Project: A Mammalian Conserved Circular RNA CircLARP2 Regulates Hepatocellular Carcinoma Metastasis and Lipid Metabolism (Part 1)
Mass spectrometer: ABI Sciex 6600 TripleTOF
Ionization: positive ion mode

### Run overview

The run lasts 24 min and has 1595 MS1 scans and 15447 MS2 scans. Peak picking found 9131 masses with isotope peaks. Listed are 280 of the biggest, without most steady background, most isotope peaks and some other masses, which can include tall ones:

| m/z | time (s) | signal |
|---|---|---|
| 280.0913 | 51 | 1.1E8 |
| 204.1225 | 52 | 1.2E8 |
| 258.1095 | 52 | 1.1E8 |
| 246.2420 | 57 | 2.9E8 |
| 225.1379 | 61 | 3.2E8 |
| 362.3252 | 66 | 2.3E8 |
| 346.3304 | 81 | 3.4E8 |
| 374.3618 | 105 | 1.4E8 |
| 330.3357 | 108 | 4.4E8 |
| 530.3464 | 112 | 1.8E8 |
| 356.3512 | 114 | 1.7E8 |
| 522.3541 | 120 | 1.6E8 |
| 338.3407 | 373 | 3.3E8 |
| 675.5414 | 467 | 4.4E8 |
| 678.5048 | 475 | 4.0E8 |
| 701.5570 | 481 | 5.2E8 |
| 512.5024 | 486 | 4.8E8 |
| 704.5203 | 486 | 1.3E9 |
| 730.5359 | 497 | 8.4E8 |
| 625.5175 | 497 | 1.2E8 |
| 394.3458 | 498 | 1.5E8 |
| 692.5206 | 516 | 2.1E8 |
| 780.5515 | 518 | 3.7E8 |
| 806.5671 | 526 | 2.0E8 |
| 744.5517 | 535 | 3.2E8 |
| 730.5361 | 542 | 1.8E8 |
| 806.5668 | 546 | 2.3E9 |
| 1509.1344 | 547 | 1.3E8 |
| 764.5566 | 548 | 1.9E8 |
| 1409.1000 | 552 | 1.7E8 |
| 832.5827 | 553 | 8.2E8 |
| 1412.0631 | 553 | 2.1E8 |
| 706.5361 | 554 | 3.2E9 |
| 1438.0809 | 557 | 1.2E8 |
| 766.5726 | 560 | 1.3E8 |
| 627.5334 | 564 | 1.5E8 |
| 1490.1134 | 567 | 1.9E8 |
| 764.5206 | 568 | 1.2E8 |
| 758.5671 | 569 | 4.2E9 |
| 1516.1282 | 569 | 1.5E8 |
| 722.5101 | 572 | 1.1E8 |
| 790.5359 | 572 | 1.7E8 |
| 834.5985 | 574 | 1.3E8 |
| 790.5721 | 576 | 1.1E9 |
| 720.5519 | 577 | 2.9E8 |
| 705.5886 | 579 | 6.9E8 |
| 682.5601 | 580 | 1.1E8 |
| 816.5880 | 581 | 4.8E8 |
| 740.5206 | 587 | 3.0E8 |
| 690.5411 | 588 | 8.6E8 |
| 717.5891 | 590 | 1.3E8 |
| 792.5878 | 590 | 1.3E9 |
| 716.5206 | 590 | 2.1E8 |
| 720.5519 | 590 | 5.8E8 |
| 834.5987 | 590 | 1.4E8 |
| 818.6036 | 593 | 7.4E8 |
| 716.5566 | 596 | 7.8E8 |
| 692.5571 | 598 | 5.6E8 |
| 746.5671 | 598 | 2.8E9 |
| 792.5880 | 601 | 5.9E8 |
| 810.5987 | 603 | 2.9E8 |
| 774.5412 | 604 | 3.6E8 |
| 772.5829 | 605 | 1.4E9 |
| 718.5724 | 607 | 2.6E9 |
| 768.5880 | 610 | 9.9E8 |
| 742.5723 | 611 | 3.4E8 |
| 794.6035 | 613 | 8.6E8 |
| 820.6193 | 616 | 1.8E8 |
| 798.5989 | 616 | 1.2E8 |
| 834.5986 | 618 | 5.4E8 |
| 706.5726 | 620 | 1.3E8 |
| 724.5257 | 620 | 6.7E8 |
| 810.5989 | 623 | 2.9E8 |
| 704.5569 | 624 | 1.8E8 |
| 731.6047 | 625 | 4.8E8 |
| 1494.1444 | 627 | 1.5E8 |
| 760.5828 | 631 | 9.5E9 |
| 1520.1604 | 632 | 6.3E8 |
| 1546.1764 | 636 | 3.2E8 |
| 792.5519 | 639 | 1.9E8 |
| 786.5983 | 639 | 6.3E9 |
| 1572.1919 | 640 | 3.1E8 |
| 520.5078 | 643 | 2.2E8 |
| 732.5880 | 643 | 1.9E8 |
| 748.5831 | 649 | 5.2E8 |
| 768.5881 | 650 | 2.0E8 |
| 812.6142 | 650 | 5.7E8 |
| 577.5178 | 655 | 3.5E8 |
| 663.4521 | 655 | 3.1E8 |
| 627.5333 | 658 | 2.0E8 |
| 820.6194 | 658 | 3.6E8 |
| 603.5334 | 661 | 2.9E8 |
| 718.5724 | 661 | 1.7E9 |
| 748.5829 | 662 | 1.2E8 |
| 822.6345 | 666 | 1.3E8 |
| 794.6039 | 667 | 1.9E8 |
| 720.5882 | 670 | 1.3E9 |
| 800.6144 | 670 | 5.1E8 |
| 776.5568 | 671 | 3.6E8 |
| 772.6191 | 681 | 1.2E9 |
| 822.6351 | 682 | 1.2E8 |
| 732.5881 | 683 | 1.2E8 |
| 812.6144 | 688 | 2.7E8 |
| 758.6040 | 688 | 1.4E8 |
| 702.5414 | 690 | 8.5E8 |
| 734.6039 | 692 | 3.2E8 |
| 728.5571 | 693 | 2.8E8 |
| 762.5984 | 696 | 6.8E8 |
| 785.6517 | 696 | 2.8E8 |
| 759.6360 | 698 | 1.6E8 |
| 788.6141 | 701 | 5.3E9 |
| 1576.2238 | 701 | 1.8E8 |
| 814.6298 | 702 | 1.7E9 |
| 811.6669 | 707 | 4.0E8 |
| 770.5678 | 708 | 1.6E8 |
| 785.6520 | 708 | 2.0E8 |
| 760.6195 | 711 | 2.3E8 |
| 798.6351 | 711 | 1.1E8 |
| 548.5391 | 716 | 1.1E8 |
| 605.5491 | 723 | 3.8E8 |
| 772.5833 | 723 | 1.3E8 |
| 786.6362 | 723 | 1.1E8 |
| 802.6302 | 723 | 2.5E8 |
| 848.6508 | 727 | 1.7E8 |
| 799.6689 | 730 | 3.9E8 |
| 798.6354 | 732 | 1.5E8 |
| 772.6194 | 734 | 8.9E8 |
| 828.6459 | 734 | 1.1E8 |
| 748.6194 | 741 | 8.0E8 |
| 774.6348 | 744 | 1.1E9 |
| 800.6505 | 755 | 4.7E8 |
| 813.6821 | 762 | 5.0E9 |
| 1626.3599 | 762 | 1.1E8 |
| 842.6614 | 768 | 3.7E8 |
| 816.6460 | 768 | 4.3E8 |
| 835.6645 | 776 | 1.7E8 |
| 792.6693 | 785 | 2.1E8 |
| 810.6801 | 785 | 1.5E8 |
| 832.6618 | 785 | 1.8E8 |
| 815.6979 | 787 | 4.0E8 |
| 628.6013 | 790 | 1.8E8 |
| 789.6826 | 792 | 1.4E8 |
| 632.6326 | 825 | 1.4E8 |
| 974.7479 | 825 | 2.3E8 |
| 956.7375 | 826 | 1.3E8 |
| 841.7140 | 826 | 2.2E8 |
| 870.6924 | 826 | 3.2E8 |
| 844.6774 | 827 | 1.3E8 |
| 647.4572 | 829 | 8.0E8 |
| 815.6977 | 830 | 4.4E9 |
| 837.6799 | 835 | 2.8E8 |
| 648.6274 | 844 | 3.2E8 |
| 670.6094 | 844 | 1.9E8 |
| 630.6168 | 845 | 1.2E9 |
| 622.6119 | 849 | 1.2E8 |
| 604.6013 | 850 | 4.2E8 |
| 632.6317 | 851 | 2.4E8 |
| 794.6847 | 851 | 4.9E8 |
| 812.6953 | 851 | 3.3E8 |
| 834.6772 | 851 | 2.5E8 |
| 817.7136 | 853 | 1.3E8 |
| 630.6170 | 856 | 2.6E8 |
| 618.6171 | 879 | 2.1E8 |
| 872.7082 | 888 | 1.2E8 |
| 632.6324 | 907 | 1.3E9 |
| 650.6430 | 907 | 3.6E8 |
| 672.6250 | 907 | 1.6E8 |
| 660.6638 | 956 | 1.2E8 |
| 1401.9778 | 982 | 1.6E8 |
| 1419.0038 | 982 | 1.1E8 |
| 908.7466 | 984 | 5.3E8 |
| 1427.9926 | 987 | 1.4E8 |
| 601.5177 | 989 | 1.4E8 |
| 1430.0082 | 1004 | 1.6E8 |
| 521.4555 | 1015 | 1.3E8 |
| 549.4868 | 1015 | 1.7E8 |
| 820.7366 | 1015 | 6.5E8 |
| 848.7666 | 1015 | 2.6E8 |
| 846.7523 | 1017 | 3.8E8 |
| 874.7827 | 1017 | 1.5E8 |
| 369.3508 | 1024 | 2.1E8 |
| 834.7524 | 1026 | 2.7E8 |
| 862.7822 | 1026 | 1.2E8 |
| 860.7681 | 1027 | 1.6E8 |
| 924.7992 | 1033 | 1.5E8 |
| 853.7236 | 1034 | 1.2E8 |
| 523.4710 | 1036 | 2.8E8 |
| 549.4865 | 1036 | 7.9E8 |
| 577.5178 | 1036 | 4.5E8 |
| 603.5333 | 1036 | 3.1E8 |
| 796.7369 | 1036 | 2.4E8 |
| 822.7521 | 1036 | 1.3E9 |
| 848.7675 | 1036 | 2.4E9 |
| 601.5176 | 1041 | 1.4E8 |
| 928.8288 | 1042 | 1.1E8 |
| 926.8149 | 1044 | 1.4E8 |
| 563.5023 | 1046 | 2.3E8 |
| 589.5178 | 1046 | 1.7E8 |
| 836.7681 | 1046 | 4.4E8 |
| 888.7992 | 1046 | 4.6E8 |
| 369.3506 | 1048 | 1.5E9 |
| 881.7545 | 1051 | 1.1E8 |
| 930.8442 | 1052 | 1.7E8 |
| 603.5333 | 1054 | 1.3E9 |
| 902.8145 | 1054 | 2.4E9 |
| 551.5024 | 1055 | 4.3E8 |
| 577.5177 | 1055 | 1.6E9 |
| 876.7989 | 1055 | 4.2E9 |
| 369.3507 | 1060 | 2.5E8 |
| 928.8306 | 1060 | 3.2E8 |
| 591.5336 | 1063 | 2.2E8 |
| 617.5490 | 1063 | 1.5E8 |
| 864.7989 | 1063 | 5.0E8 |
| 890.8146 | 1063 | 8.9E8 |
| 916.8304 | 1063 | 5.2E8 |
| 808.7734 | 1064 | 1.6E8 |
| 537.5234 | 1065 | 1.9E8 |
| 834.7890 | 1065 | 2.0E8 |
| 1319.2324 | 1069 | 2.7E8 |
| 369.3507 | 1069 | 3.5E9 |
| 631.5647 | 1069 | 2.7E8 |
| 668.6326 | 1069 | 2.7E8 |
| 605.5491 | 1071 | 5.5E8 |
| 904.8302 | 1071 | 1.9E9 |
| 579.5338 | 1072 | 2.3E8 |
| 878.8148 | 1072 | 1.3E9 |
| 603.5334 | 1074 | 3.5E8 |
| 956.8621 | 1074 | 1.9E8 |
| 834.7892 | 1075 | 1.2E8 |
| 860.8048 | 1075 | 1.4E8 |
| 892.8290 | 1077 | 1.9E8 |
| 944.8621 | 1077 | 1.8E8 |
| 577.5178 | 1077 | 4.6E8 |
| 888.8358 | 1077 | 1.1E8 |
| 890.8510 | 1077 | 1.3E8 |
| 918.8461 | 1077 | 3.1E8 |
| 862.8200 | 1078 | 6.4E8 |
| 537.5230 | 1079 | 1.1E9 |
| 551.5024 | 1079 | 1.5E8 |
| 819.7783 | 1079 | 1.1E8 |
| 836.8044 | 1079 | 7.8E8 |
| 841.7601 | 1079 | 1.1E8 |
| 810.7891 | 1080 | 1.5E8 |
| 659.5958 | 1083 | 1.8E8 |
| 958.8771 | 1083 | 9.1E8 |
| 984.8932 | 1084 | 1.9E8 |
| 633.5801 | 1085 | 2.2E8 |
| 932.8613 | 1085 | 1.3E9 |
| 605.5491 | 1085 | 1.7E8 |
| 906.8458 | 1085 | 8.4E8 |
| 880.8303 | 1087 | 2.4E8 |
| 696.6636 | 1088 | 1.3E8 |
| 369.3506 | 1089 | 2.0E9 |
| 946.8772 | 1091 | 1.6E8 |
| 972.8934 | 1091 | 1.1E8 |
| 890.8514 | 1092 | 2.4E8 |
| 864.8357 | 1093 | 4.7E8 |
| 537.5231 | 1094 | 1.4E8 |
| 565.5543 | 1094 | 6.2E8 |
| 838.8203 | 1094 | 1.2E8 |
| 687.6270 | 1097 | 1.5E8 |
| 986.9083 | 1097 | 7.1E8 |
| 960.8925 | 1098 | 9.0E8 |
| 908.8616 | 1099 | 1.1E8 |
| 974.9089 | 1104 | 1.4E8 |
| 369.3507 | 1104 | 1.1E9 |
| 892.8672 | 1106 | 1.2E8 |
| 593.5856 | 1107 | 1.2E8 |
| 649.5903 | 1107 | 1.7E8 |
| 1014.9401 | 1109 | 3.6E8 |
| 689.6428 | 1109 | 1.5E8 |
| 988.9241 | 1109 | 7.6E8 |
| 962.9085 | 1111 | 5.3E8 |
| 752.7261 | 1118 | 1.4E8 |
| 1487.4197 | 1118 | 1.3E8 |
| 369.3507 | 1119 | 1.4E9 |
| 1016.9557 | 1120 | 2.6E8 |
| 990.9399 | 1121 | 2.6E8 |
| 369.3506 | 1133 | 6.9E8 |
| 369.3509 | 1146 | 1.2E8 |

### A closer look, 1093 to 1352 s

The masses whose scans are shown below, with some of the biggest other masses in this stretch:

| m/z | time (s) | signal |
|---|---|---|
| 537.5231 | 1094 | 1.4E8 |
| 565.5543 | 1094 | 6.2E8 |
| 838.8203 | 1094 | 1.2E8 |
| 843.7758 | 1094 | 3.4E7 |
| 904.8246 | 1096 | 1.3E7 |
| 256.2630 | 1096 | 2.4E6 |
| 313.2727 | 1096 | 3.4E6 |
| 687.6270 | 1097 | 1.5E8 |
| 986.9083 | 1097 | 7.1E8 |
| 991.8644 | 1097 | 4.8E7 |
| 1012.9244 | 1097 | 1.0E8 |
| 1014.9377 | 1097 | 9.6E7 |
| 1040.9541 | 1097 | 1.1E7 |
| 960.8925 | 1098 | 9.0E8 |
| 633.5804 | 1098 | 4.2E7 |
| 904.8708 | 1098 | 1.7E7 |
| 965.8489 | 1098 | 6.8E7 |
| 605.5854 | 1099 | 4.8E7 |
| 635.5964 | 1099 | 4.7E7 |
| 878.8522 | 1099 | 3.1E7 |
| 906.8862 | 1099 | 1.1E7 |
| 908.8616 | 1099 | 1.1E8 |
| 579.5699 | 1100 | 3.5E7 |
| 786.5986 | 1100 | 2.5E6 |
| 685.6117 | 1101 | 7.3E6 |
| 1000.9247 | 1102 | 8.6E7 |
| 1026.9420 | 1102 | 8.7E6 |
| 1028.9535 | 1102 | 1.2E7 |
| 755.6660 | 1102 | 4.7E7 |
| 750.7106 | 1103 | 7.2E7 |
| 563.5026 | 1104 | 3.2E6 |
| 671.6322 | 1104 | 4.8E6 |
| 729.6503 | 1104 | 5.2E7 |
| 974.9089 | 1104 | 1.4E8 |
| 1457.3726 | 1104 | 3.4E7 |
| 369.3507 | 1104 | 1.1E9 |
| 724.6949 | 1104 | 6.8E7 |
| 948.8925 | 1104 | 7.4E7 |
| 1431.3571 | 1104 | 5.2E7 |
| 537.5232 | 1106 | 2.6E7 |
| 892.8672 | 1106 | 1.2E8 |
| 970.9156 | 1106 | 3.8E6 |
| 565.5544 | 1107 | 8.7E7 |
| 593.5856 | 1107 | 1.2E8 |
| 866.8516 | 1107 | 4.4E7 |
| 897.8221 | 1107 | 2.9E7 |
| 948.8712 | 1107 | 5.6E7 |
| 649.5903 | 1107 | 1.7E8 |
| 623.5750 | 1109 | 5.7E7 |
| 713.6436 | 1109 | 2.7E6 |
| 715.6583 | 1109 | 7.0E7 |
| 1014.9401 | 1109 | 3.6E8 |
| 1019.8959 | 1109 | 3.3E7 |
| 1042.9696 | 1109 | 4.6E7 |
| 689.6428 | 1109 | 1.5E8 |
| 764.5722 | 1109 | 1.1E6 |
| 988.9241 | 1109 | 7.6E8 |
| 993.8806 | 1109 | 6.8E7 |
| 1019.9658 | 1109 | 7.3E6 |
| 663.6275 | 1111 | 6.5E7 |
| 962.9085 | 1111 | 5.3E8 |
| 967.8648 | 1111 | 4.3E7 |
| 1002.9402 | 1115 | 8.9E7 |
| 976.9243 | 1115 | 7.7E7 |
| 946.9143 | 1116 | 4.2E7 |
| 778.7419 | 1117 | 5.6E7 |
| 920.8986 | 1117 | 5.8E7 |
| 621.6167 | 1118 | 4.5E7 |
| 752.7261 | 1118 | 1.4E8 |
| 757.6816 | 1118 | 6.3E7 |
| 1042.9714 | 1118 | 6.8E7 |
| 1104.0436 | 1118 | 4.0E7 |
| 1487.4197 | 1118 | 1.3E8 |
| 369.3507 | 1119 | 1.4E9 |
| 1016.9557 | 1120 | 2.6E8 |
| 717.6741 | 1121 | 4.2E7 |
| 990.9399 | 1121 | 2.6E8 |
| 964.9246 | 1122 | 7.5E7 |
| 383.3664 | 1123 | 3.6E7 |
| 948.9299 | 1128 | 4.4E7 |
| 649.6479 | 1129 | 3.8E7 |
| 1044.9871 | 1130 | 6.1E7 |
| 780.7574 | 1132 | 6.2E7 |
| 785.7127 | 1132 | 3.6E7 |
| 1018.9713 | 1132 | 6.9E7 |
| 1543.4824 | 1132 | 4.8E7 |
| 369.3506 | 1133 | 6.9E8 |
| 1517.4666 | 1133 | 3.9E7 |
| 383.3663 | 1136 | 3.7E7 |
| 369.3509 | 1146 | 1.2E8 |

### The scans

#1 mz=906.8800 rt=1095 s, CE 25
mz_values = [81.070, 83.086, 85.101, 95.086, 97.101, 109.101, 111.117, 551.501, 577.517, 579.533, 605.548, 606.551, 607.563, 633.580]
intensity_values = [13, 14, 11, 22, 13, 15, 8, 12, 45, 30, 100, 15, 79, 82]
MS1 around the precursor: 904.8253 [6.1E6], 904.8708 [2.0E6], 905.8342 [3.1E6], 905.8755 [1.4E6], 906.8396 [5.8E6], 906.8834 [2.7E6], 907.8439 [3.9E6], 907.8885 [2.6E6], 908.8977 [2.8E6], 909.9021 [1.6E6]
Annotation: By mass alone: 111.117 C8H15+, 109.101 C8H13+, 97.101 C7H13+, 95.086 C7H11+, 85.101 C6H13+, 83.086 C6H11+, 81.070 C6H9+. The spectrum may be mixed.

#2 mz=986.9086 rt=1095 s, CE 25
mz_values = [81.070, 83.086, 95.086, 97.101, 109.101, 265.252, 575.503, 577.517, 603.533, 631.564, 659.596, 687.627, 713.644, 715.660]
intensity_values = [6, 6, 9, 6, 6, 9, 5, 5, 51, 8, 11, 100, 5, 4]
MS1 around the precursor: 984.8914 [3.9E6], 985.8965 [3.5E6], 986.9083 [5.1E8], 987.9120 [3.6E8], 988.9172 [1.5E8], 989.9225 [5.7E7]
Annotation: [M+NH4]+ of TG 60:3, C63H116O6 (rule-based lipid annotation).
Assigned peaks: 81.070 C6H9+; 83.086 C6H11+; 95.086 C7H11+; 97.101 C7H13+; 109.101 C8H13+; 265.252 C18H33O+; 575.503 C37H67O4+; 603.533 C39H71O4+; 659.596 C43H79O4+; 687.627 C45H83O4+; 713.644 C47H85O4+; 715.660 C47H87O4+

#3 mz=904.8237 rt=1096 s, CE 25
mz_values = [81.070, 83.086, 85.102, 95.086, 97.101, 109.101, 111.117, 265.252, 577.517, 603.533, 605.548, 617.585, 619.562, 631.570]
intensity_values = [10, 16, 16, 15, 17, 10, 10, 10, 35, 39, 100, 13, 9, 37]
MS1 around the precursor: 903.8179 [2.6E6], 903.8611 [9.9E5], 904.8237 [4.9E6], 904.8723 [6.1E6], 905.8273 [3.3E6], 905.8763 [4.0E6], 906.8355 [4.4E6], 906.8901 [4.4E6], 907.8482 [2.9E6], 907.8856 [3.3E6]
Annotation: Best ion formula, uncertain: C57H108NO6+. The selected precursor is its M+2 isotope peak. The spectrum may be mixed.

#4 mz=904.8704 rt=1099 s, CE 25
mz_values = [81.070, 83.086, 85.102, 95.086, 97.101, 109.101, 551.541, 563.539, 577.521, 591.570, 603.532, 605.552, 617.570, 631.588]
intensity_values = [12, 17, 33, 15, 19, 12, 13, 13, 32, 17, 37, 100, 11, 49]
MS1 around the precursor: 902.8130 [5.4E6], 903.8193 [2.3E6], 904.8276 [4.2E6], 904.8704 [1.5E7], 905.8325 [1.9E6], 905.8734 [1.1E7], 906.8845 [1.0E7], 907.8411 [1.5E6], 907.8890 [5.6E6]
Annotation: By mass alone: 109.101 C8H13+, 97.101 C7H13+, 95.086 C7H11+, 85.102 C6H13+, 83.086 C6H11+, 81.070 C6H9+.

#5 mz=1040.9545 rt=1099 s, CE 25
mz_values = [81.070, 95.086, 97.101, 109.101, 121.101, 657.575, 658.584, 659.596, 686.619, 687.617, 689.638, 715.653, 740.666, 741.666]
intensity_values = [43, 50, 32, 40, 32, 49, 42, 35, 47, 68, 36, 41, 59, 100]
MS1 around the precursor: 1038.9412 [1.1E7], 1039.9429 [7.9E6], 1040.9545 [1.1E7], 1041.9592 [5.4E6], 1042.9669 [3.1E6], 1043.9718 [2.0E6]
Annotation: Best ion formula, uncertain: C67H126NO6+. (p = 0.86). Likely class: Glycerolipids.
Assigned peaks: 81.070 C6H9+; 95.086 C7H11+; 97.101 C7H13+; 109.101 C8H13+; 121.101 C9H13+; 686.619 C45H82O4+•; 687.617 C44H81NO4+•; 740.666 C49H88O4+•; 741.666 C48H87NO4+•

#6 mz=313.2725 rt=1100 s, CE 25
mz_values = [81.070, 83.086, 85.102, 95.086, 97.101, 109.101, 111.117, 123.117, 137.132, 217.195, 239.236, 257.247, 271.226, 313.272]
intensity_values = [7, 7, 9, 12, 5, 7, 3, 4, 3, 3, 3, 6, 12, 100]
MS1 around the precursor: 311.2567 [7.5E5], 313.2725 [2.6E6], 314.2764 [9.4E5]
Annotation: Composition C19H37O3+; not identified further. Possibly formed in the source. (p = 1.00).
Assigned peaks: 81.070 C6H9+; 83.086 C6H11+; 85.102 C6H13+; 95.086 C7H11+; 97.101 C7H13+; 109.101 C8H13+; 111.117 C8H15+; 123.117 C9H15+; 137.132 C10H17+; 217.195 C16H25+; 239.236 C16H31O+; 257.247 C16H33O2+; 313.272 precursor

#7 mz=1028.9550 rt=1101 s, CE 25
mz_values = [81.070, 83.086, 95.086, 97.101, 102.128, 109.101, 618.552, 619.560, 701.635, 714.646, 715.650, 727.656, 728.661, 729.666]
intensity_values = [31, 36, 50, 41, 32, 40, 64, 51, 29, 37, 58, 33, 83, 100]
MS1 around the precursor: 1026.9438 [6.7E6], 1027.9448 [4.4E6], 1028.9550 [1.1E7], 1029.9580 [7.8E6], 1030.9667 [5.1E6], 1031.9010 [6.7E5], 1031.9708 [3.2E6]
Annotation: Best ion formula, uncertain: C66H126NO6+.

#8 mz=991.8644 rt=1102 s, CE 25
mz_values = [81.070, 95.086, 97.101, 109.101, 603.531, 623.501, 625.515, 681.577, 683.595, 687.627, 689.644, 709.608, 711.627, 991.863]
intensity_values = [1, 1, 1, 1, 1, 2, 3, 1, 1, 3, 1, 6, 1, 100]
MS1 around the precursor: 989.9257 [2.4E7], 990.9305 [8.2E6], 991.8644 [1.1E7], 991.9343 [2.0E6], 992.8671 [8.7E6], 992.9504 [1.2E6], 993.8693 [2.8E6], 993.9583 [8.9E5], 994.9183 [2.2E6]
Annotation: Appears at about the same time as scan 2, and the two masses fit one molecule, C63H116O6, as [M+NH4]+ there and [M+Na]+ here. The ion is then C63H116NaO6+.
Assigned peaks: 81.070 C6H9+; 95.086 C7H11+; 97.101 C7H13+; 109.101 C8H13+; 603.531 C37H72NaO4+; 623.501 C39H68NaO4+; 683.595 C43H80NaO4+; 991.863 precursor

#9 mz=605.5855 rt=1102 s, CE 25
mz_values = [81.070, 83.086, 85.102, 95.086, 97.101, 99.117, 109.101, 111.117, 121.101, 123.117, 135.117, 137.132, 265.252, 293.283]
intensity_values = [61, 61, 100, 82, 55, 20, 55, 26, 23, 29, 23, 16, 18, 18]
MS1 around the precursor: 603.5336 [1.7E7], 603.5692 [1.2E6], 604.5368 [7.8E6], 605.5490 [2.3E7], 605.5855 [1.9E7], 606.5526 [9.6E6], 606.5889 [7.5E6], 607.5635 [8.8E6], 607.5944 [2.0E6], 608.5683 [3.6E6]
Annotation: Ranked ion formulas (unconfirmed): C40H77O3+ 0.92. If right, neutral C40H76O3, [M+H]+. If C40H77O3+: assigned product ions: 265.252 C18H33O+, 137.132 C10H17+, 135.117 C10H15+, 123.117 C9H15+, 121.101 C9H13+, 111.117 C8H15+, 109.101 C8H13+, 99.117 C7H15+, 97.101 C7H13+, 95.086 C7H11+, 85.102 C6H13+, 83.086 C6H11+, 81.070 C6H9+. The spectrum may be mixed.

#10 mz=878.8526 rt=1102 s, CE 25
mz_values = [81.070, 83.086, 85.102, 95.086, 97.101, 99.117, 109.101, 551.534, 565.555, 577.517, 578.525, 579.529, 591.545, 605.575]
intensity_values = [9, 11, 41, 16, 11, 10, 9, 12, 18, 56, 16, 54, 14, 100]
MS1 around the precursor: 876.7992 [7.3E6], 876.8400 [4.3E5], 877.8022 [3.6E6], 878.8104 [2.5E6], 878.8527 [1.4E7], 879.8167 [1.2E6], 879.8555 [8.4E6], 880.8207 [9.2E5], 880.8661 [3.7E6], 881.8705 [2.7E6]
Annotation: Composition C56H112NO5+; not identified further. (p = 0.96). Likely class: Glycerolipids. A better scan would help confirm this.
Assigned peaks: 81.070 C6H9+; 83.086 C6H11+; 85.102 C6H13+; 95.086 C7H11+; 97.101 C7H13+; 99.117 C7H15+; 109.101 C8H13+; 565.555 C37H73O3+

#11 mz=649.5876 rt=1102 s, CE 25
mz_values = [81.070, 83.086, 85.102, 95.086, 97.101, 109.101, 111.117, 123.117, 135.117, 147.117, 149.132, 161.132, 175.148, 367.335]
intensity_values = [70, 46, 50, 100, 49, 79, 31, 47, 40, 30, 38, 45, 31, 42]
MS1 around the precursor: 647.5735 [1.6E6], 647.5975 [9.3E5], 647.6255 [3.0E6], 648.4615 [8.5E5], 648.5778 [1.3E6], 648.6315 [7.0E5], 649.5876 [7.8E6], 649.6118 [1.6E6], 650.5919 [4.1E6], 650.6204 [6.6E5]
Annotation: Best ion formula, uncertain: C45H77O2+. (p = 0.89).
Assigned peaks: 81.070 C6H9+; 83.086 C6H11+; 85.102 C6H13+; 95.086 C7H11+; 97.101 C7H13+; 109.101 C8H13+; 111.117 C8H15+; 123.117 C9H15+; 135.117 C10H15+; 147.117 C11H15+; 149.132 C11H17+; 161.132 C12H17+; 175.148 C13H19+

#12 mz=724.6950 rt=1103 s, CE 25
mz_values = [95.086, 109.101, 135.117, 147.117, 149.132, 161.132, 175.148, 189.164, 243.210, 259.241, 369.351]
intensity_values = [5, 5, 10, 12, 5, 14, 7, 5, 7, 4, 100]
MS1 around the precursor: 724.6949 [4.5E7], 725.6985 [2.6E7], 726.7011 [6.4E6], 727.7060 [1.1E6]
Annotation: Level 3: CE 22:1 | C49H86O2 | [M+NH4]+. Double-bond position and branching are not determined.
Assigned peaks: 95.086 C7H11+; 109.101 C8H13+; 135.117 C10H15+; 147.117 C11H15+; 149.132 C11H17+; 161.132 C12H17+; 175.148 C13H19+; 189.164 C14H21+; 243.210 C18H27+; 259.241 C19H31+; 369.351 C27H45+

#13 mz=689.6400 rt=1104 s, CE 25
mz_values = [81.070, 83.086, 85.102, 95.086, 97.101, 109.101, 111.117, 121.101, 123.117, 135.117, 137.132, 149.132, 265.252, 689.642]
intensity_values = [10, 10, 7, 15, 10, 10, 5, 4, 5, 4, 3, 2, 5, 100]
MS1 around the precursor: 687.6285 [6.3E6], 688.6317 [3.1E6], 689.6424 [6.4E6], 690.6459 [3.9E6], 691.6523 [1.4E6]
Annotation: C45H85O4+; most likely C45H86O5 as [M+H-H2O]+. No structure assigned. (p = 0.88).
Assigned peaks: 81.070 C6H9+; 83.086 C6H11+; 85.102 C6H13+; 95.086 C7H11+; 97.101 C7H13+; 109.101 C8H13+; 111.117 C8H15+; 121.101 C9H13+; 123.117 C9H15+; 135.117 C10H15+; 137.132 C10H17+; 149.132 C11H17+; 265.252 C18H33O+; 689.642 precursor

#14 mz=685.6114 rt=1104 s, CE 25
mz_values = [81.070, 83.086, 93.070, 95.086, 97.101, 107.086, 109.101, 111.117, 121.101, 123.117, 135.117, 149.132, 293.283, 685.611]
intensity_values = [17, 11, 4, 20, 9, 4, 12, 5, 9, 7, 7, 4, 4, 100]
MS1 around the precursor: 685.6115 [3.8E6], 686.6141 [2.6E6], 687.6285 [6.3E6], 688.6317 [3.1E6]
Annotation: C45H81O4+; most likely C45H82O5 as [M+H-H2O]+. No structure assigned. (p = 0.87). Likely class: Glycerolipids. A better scan would help confirm this.
Assigned peaks: 81.070 C6H9+; 83.086 C6H11+; 93.070 C7H9+; 95.086 C7H11+; 97.101 C7H13+; 107.086 C8H11+; 109.101 C8H13+; 111.117 C8H15+; 121.101 C9H13+; 123.117 C9H15+; 135.117 C10H15+; 149.132 C11H17+; 293.283 C20H37O+; 685.611 precursor

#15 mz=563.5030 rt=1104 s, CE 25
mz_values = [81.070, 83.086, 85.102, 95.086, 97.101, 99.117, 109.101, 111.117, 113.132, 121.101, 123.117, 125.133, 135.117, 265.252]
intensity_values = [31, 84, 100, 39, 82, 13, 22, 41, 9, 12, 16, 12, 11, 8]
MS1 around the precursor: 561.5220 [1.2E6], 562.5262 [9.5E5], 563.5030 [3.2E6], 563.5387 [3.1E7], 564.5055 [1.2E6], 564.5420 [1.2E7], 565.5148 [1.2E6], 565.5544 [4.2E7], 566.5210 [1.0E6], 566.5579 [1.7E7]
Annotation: Best ion formula, uncertain: C36H67O4+. (p = 0.63) The spectrum may be mixed.
Assigned peaks: 81.070 C6H9+; 83.086 C6H11+; 85.102 C6H13+; 95.086 C7H11+; 97.101 C7H13+; 99.117 C7H15+; 109.101 C8H13+; 111.117 C8H15+; 113.132 C8H17+; 121.101 C9H13+; 123.117 C9H15+; 125.133 C9H17+; 135.117 C10H15+

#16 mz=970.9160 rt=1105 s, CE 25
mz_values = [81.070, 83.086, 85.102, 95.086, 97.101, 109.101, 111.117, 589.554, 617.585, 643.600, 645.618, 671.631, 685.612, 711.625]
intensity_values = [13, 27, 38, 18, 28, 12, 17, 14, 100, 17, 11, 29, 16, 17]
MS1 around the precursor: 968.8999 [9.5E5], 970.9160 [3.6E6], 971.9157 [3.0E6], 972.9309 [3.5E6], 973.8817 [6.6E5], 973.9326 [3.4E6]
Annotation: Best ion formula, uncertain: C63H120NO5+.
Assigned peaks: 81.070 C6H9+; 83.086 C6H11+; 85.102 C6H13+; 95.086 C7H11+; 97.101 C7H13+; 109.101 C8H13+; 111.117 C8H15+; 589.554 C39H73O3+; 617.585 C41H77O3+; 645.618 C43H81O3+; 685.612 C45H81O4+

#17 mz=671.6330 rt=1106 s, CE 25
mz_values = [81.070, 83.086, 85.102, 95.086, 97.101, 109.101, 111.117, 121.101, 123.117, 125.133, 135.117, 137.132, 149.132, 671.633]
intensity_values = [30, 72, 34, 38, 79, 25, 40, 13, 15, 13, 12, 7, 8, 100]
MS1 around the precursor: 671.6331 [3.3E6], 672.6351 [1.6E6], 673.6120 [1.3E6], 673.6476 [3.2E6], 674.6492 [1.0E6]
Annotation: Best ion formula, uncertain: C45H83O3+. Another ion of the same compound would help confirm this. (p = 0.79).
Assigned peaks: 81.070 C6H9+; 83.086 C6H11+; 85.102 C6H13+; 95.086 C7H11+; 97.101 C7H13+; 109.101 C8H13+; 111.117 C8H15+; 121.101 C9H13+; 123.117 C9H15+; 125.133 C9H17+; 135.117 C10H15+; 137.132 C10H17+; 149.132 C11H17+; 671.633 precursor

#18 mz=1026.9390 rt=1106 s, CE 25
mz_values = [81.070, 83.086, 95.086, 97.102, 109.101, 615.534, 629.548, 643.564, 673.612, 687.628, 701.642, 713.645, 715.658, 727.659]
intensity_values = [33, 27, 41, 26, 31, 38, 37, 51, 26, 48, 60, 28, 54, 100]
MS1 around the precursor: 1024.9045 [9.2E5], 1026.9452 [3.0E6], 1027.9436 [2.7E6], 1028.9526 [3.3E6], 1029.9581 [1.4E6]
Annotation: C66H124NO6+; most likely C66H120O6 as [M+NH4]+. No structure assigned. (p = 0.94). Likely class: Glycerolipids.
Assigned peaks: 81.070 C6H9+; 83.086 C6H11+; 95.086 C7H11+; 97.102 C7H13+; 109.101 C8H13+; 615.534 C40H71O4+; 673.612 C44H81O4+; 687.628 C45H83O4+; 713.645 C47H85O4+; 715.658 C47H87O4+; 727.659 C48H87O4+

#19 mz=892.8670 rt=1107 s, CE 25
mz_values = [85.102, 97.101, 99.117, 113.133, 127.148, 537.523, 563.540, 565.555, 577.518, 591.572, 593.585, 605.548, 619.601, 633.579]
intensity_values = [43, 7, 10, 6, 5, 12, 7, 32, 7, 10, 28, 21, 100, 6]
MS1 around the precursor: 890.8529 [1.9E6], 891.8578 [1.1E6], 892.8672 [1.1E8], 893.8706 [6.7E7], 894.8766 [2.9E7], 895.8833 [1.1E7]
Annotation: C57H110O5, [M+NH4]+: TG O-54:1 or an isomer (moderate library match). Only the total of carbons and double bonds is known. Class: ether triacylglycerol.
Assigned peaks: 85.102 C6H13+; 97.101 C7H13+; 99.117 C7H15+; 113.133 C8H17+; 127.148 C9H19+; 537.523 C35H69O3+; 563.540 C37H71O3+; 619.601 C41H79O3+

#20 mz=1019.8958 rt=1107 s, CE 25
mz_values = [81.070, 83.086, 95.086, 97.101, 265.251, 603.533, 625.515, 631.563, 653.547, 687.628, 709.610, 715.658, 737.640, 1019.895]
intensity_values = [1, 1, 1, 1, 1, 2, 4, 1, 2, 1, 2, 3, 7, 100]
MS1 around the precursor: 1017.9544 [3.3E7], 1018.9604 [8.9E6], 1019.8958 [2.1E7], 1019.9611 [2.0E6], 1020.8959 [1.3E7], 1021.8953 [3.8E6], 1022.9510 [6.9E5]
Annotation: C65H120NaO6+; most likely C65H120O6 as [M+Na]+. No structure assigned. (p = 0.96). Likely class: Glycerolipids.
Assigned peaks: 81.070 C6H9+; 83.086 C6H11+; 95.086 C7H11+; 97.101 C7H13+; 625.515 C39H70NaO4+; 631.563 C39H76NaO4+; 653.547 C41H74NaO4+; 709.610 C45H82NaO4+; 737.640 C47H86NaO4+; 1019.895 precursor

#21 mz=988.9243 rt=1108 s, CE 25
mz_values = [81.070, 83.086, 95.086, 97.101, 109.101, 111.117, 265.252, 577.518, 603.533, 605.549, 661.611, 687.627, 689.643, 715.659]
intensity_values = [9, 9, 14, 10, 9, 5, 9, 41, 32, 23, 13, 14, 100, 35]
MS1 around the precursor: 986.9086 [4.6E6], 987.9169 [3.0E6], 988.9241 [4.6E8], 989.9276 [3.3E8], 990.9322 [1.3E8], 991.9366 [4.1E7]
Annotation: Lipid: TG 60:2 (C63H118O6, [M+NH4]+). Only the total of carbons and double bonds is known.
Assigned peaks: 81.070 C6H9+; 83.086 C6H11+; 95.086 C7H11+; 97.101 C7H13+; 109.101 C8H13+; 111.117 C8H15+; 265.252 C18H33O+; 577.518 C37H69O4+; 603.533 C39H71O4+; 605.549 C39H73O4+; 661.611 C43H81O4+; 687.627 C45H83O4+; 689.643 C45H85O4+; 715.659 C47H87O4+

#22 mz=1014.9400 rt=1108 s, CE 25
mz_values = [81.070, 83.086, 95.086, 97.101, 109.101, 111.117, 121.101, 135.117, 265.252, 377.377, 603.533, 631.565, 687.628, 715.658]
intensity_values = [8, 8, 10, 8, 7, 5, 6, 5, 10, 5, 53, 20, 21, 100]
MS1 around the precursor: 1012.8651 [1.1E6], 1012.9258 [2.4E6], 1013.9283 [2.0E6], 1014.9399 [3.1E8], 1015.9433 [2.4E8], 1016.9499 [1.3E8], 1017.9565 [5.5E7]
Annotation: Appears at about the same time as scan 20, and the two masses fit one molecule, C65H120O6, as [M+Na]+ there and [M+NH4]+ here. triacylglycerol; TG 62:3; C65H120O6; [M+NH4]+.
Assigned peaks: 81.070 C6H9+; 83.086 C6H11+; 95.086 C7H11+; 97.101 C7H13+; 109.101 C8H13+; 111.117 C8H15+; 121.101 C9H13+; 135.117 C10H15+; 265.252 C18H33O+; 377.377 C26H49O+; 603.533 C39H71O4+; 631.565 C41H75O4+; 687.628 C45H83O4+; 715.658 C47H87O4+

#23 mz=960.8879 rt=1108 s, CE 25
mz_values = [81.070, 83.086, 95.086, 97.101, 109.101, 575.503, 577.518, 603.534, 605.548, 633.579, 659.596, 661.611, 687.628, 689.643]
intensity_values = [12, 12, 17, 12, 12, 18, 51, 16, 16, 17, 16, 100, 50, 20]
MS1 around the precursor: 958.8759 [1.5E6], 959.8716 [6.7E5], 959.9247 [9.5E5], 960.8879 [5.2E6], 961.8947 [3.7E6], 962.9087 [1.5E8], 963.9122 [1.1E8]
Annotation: By mass alone: 109.101 C8H13+, 97.101 C7H13+, 95.086 C7H11+, 83.086 C6H11+, 81.070 C6H9+.

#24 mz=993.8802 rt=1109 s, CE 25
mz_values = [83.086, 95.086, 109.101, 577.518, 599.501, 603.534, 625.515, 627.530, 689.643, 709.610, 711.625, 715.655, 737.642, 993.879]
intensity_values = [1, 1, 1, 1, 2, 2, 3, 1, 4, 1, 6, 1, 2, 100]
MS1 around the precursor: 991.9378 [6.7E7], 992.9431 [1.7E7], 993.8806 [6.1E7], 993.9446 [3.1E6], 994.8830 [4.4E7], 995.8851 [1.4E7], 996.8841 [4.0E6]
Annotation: Elutes with scan 21, and the two masses fit one molecule, C63H118O6, as [M+NH4]+ there and [M+Na]+ here. The ion is then C63H118NaO6+.
Assigned peaks: 83.086 C6H11+; 95.086 C7H11+; 109.101 C8H13+; 599.501 C37H68NaO4+; 709.610 C45H82NaO4+; 711.625 C45H84NaO4+; 737.642 C47H86NaO4+; 993.879 precursor

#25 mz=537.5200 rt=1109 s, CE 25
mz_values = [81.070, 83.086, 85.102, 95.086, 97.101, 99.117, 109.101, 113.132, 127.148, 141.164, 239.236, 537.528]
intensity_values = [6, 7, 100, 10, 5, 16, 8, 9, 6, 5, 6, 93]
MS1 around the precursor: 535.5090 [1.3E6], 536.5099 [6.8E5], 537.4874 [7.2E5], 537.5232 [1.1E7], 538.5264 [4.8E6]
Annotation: Appears at about the same time as scan 19, which has this ion among its fragments, so it may be a piece broken off in the ion source. From this scan alone: By mass alone: 127.148 C9H19+, 113.132 C8H17+, 109.101 C8H13+, 99.117 C7H15+, 97.101 C7H13+, 95.086 C7H11+, 85.102 C6H13+, 83.086 C6H11+, 81.070 C6H9+.

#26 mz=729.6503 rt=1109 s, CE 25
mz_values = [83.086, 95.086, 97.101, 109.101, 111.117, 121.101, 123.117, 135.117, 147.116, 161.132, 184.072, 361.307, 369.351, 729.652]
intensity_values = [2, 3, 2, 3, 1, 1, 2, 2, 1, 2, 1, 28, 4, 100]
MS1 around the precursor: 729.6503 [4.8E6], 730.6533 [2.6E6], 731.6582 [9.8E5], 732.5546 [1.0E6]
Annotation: Elutes with scan 12, and the two masses fit one molecule, C49H86O2, as [M+NH4]+ there and [M+Na]+ here. A weak lead: CE 22:1, C49H86O2, [M+Na]+. (p = 0.66).
Assigned peaks: 83.086 C6H11+; 95.086 C7H11+; 97.101 C7H13+; 109.101 C8H13+; 111.117 C8H15+; 121.101 C9H13+; 123.117 C9H15+; 135.117 C10H15+; 147.116 C11H15+; 161.132 C12H17+; 361.307 C22H42NaO2+; 369.351 C27H45+; 729.652 precursor

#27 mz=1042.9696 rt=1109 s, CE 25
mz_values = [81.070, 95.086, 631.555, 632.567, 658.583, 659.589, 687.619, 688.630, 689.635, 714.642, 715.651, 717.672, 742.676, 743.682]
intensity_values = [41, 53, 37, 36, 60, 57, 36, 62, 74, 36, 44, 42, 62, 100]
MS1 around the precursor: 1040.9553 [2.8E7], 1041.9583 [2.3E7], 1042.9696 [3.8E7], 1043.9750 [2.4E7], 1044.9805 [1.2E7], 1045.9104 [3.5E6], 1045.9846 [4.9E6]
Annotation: Composition C67H128NO6+; not identified further.

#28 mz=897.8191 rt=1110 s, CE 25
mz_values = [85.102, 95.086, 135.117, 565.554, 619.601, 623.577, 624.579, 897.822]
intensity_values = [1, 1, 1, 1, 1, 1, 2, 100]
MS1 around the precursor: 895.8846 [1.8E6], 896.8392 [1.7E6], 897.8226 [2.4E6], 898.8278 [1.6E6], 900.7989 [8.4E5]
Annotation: Elutes with scan 19, and the two masses fit one molecule, C57H110O5, as [M+NH4]+ there and [M+Na]+ here. The ion is then C57H110NaO5+.
Assigned peaks: 85.102 C6H13+; 95.086 C7H11+; 135.117 C10H15+; 565.554 C37H73O3+; 619.601 C39H80NaO3+; 897.822 precursor

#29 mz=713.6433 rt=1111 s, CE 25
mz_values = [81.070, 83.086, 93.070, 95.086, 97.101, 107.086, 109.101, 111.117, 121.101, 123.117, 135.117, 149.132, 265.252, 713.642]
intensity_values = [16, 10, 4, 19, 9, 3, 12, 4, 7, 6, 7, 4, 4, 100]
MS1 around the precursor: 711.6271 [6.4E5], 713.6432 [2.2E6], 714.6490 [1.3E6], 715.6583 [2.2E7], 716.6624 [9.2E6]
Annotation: Best ion formula, uncertain: C47H85O4+. (p = 0.68).
Assigned peaks: 81.070 C6H9+; 83.086 C6H11+; 93.070 C7H9+; 95.086 C7H11+; 97.101 C7H13+; 107.086 C8H11+; 109.101 C8H13+; 111.117 C8H15+; 121.101 C9H13+; 123.117 C9H15+; 135.117 C10H15+; 149.132 C11H17+; 265.252 C18H33O+; 713.642 precursor

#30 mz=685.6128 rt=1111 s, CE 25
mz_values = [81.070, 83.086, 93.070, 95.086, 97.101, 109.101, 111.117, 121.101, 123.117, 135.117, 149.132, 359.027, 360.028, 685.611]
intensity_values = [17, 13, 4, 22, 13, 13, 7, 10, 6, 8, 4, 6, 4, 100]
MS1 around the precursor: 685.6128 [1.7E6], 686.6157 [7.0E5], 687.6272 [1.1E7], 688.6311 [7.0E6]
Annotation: Appears at about the same time as scan 16, which has this ion among its fragments, so it may be a piece formed before the scan. From this scan alone: By mass alone: 149.132 C11H17+, 135.117 C10H15+, 123.117 C9H15+, 121.101 C9H13+, 111.117 C8H15+, 109.101 C8H13+, 97.101 C7H13+, 95.086 C7H11+, 93.070 C7H9+, 83.086 C6H11+, 81.070 C6H9+.

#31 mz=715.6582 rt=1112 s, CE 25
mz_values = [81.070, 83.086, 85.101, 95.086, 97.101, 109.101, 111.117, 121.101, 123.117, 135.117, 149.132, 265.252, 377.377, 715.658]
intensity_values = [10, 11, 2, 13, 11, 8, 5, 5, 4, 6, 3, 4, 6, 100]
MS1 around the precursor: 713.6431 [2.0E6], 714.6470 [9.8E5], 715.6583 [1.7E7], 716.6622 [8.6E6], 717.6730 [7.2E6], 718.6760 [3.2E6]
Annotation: Appears at about the same time as scan 21, which has this ion among its fragments, so it may be a piece broken off in the ion source. From this scan alone: Composition C47H87O4+; not identified further. (p = 0.97). Likely class: Glycerolipids.
Assigned peaks: 81.070 C6H9+; 83.086 C6H11+; 85.101 C6H13+; 95.086 C7H11+; 97.101 C7H13+; 109.101 C8H13+; 111.117 C8H15+; 121.101 C9H13+; 123.117 C9H15+; 135.117 C10H15+; 149.132 C11H17+; 265.252 C18H33O+; 377.377 C26H49O+; 715.658 precursor

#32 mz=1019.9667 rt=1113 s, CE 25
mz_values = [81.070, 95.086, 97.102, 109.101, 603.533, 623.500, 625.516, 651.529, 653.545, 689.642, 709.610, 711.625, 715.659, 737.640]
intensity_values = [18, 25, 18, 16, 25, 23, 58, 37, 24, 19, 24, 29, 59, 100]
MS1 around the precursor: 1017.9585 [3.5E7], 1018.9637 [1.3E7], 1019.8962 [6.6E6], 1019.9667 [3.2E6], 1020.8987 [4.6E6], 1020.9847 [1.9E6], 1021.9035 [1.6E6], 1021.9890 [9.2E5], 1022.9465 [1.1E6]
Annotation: Composition C64H127N2O6+; not identified further. Another ion of the same compound would help confirm this. (p = 0.95).
Assigned peaks: 81.070 C6H9+; 95.086 C7H11+; 97.102 C7H13+; 109.101 C8H13+; 603.533 C34H71N2O6+; 625.516 C36H69N2O6+; 653.545 C38H73N2O6+; 689.642 C40H85N2O6+; 709.610 C42H81N2O6+; 711.625 C42H83N2O6+; 737.640 C44H85N2O6+

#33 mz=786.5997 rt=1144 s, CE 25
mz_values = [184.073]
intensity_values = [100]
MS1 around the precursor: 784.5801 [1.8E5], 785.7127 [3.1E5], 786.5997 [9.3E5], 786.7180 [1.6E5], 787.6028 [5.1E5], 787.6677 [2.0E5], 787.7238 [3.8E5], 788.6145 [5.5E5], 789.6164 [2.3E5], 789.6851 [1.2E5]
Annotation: Level 3: PC 36:2 | C44H84NO8P | [M+H]+. Only the total of carbons and double bonds is known.
Assigned peaks: 184.073 C5H15NO4P+

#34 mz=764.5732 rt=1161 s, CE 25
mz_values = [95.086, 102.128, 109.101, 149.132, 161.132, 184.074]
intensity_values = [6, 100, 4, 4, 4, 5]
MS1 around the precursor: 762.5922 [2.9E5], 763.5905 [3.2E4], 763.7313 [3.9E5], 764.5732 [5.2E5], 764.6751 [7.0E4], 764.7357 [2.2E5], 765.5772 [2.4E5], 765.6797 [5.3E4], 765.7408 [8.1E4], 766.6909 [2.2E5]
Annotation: By mass alone: 102.128 C6H16N+, 95.086 C7H11+.

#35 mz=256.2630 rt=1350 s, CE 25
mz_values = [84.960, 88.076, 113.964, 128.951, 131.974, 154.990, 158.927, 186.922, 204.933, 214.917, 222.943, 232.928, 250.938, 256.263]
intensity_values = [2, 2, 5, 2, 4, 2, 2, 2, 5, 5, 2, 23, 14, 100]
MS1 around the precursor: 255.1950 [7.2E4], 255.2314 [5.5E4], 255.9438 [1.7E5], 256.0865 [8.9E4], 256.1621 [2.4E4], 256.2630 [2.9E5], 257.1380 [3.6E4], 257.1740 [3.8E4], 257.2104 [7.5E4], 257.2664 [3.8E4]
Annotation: Composition C16H34NO+; not identified further. Another ion of the same compound would help confirm this. The spectrum may be mixed.

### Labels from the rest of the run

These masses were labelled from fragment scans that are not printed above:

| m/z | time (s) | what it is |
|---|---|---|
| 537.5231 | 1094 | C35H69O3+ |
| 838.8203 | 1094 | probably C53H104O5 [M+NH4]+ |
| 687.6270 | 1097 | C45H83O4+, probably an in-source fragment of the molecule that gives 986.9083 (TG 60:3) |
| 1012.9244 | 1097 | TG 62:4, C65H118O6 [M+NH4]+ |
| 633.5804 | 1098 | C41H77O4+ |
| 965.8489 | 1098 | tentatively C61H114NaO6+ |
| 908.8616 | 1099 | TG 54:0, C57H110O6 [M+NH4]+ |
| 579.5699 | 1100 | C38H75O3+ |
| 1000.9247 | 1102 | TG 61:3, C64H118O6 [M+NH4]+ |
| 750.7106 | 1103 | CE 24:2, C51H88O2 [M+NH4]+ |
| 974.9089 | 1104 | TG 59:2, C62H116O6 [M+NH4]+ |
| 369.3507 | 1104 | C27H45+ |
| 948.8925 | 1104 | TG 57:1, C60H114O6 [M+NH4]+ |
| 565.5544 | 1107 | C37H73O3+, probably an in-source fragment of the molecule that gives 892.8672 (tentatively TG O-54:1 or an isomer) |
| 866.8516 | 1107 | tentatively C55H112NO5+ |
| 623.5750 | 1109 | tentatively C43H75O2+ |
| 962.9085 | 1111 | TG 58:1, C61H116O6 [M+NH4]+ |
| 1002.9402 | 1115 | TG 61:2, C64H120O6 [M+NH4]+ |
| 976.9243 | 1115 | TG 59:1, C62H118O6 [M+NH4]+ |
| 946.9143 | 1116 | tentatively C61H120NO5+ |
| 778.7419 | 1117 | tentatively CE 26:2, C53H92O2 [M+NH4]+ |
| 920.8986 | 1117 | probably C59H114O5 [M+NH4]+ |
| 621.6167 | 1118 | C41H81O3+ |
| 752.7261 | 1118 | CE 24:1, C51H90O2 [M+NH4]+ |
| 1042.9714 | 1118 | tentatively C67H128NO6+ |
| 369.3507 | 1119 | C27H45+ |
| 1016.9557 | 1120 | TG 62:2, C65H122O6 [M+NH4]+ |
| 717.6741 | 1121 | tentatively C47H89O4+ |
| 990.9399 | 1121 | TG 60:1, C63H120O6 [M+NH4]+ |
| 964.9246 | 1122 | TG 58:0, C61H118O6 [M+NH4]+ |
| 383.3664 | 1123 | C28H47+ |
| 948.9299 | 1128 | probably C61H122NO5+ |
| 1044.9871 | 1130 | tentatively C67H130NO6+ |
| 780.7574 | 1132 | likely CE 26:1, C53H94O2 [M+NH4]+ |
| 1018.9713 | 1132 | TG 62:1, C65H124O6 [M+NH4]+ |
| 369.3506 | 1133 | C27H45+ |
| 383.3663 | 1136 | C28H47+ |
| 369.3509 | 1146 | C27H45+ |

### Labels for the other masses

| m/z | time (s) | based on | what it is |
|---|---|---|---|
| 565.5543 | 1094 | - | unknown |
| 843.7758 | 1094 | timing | probably [M+Na]+ of the molecule that gives 838.8203 (C53H104O5) |
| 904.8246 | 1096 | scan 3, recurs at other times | perhaps an isotope peak of C57H108NO6+ (perhaps background, or a peak's tail) |
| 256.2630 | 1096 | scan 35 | probably C16H34NO+ (the spectrum may be mixed) |
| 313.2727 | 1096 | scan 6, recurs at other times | C19H37O3+ (perhaps background, or a peak's tail) |
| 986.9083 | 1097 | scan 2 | TG 60:3, C63H116O6 [M+NH4]+ |
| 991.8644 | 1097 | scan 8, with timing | probably [M+Na]+ of the molecule that gives 986.9083 (TG 60:3) |
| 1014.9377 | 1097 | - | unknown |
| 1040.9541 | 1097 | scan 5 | tentatively C67H126NO6+ |
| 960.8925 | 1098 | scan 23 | unknown |
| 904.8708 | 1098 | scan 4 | unknown |
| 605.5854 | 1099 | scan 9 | unknown |
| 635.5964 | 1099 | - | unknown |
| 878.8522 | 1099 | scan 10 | probably C56H112NO5+ |
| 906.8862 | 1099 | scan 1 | unknown |
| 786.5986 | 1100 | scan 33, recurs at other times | PC 36:2, C44H84NO8P [M+H]+ (perhaps background, or a peak's tail) |
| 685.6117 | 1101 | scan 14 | probably C45H82O5 [M+H-H2O]+ |
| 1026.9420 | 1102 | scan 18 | probably C66H120O6 [M+NH4]+ |
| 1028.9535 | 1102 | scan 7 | tentatively C66H126NO6+ |
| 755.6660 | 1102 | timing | probably [M+Na]+ of the molecule that gives 750.7106 (CE 24:2) |
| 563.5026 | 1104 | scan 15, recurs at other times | tentatively C36H67O4+ (the spectrum may be mixed) (perhaps background, or a peak's tail) |
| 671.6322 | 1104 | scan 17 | tentatively C45H83O3+ |
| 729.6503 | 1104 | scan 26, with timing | probably [M+Na]+ of the molecule that gives 724.6949 (CE 22:1) |
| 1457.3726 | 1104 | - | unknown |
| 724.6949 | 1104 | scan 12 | CE 22:1, C49H86O2 [M+NH4]+ |
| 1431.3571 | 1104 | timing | probably [2M+NH4]+ of the molecule that gives 724.6949 (CE 22:1) |
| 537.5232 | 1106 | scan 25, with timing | probably an in-source fragment of the molecule that gives 892.8672 (tentatively TG O-54:1 or an isomer) |
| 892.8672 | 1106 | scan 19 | tentatively TG O-54:1 or an isomer, C57H110O5 [M+NH4]+ |
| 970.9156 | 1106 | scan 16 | tentatively C63H120NO5+ |
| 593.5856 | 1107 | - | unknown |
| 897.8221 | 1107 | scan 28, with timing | probably [M+Na]+ of the molecule that gives 892.8672 (tentatively TG O-54:1 or an isomer) |
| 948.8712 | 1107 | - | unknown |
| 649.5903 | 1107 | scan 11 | tentatively C45H77O2+ |
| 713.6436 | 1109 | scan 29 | tentatively C47H85O4+ |
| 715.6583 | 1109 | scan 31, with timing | C47H87O4+, probably an in-source fragment of the molecule that gives 988.9241 (TG 60:2) |
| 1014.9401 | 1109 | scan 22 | TG 62:3, C65H120O6 [M+NH4]+ |
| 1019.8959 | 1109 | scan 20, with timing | probably [M+Na]+ of the molecule that gives 1014.9401 (TG 62:3) |
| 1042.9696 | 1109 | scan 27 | probably C67H128NO6+ |
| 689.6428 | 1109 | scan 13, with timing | C45H85O4+, probably an in-source fragment of the molecule that gives 988.9241 (TG 60:2) |
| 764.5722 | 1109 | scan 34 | unknown |
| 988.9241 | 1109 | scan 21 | TG 60:2, C63H118O6 [M+NH4]+ |
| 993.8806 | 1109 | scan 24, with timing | probably [M+Na]+ of the molecule that gives 988.9241 (TG 60:2) |
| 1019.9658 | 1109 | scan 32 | probably C64H127N2O6+ |
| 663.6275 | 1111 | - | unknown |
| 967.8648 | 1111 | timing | probably [M+Na]+ of the molecule that gives 962.9085 (TG 58:1) |
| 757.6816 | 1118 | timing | probably [M+Na]+ of the molecule that gives 752.7261 (CE 24:1) |
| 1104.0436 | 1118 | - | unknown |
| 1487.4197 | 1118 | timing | probably [2M+NH4]+ of the molecule that gives 752.7261 (CE 24:1) |
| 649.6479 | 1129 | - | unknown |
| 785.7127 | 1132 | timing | probably [M+Na]+ of the molecule that gives 780.7574 (likely CE 26:1) |
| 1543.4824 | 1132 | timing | probably [2M+NH4]+ of the molecule that gives 780.7574 (likely CE 26:1) |
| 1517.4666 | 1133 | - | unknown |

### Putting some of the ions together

- At 1094 s, 2 masses probably come from one molecule, C53H104O5: 838.8203 [M+NH4]+ and 843.7758 [M+Na]+.
- At 1097 s, 3 masses probably come from one molecule, TG 60:3 (C63H116O6): 986.9083 [M+NH4]+, 991.8644 [M+Na]+ and 687.6270 fragment.
- At 1103 s, 2 masses probably come from one molecule, CE 24:2 (C51H88O2): 750.7106 [M+NH4]+ and 755.6660 [M+Na]+.
- At 1104 s, 3 masses probably come from one molecule, CE 22:1 (C49H86O2): 724.6949 [M+NH4]+, 729.6503 [M+Na]+ and 1431.3571 [2M+NH4]+.
- At 1106 s, 4 masses probably come from one molecule, tentatively TG O-54:1 or an isomer (C57H110O5): 892.8672 [M+NH4]+, 897.8221 [M+Na]+, 537.5232 fragment and 565.5544 fragment.
- At 1109 s, 2 masses probably come from one molecule, TG 62:3 (C65H120O6): 1014.9401 [M+NH4]+ and 1019.8959 [M+Na]+.
- At 1109 s, 4 masses probably come from one molecule, TG 60:2 (C63H118O6): 988.9241 [M+NH4]+, 993.8806 [M+Na]+, 689.6428 fragment and 715.6583 fragment.
- At 1111 s, 2 masses probably come from one molecule, TG 58:1 (C61H116O6): 962.9085 [M+NH4]+ and 967.8648 [M+Na]+.
- At 1118 s, 3 masses probably come from one molecule, CE 24:1 (C51H90O2): 752.7261 [M+NH4]+, 757.6816 [M+Na]+ and 1487.4197 [2M+NH4]+.
- At 1132 s, 3 masses probably come from one molecule, likely CE 26:1 (C53H94O2): 780.7574 [M+NH4]+, 785.7127 [M+Na]+ and 1543.4824 [2M+NH4]+.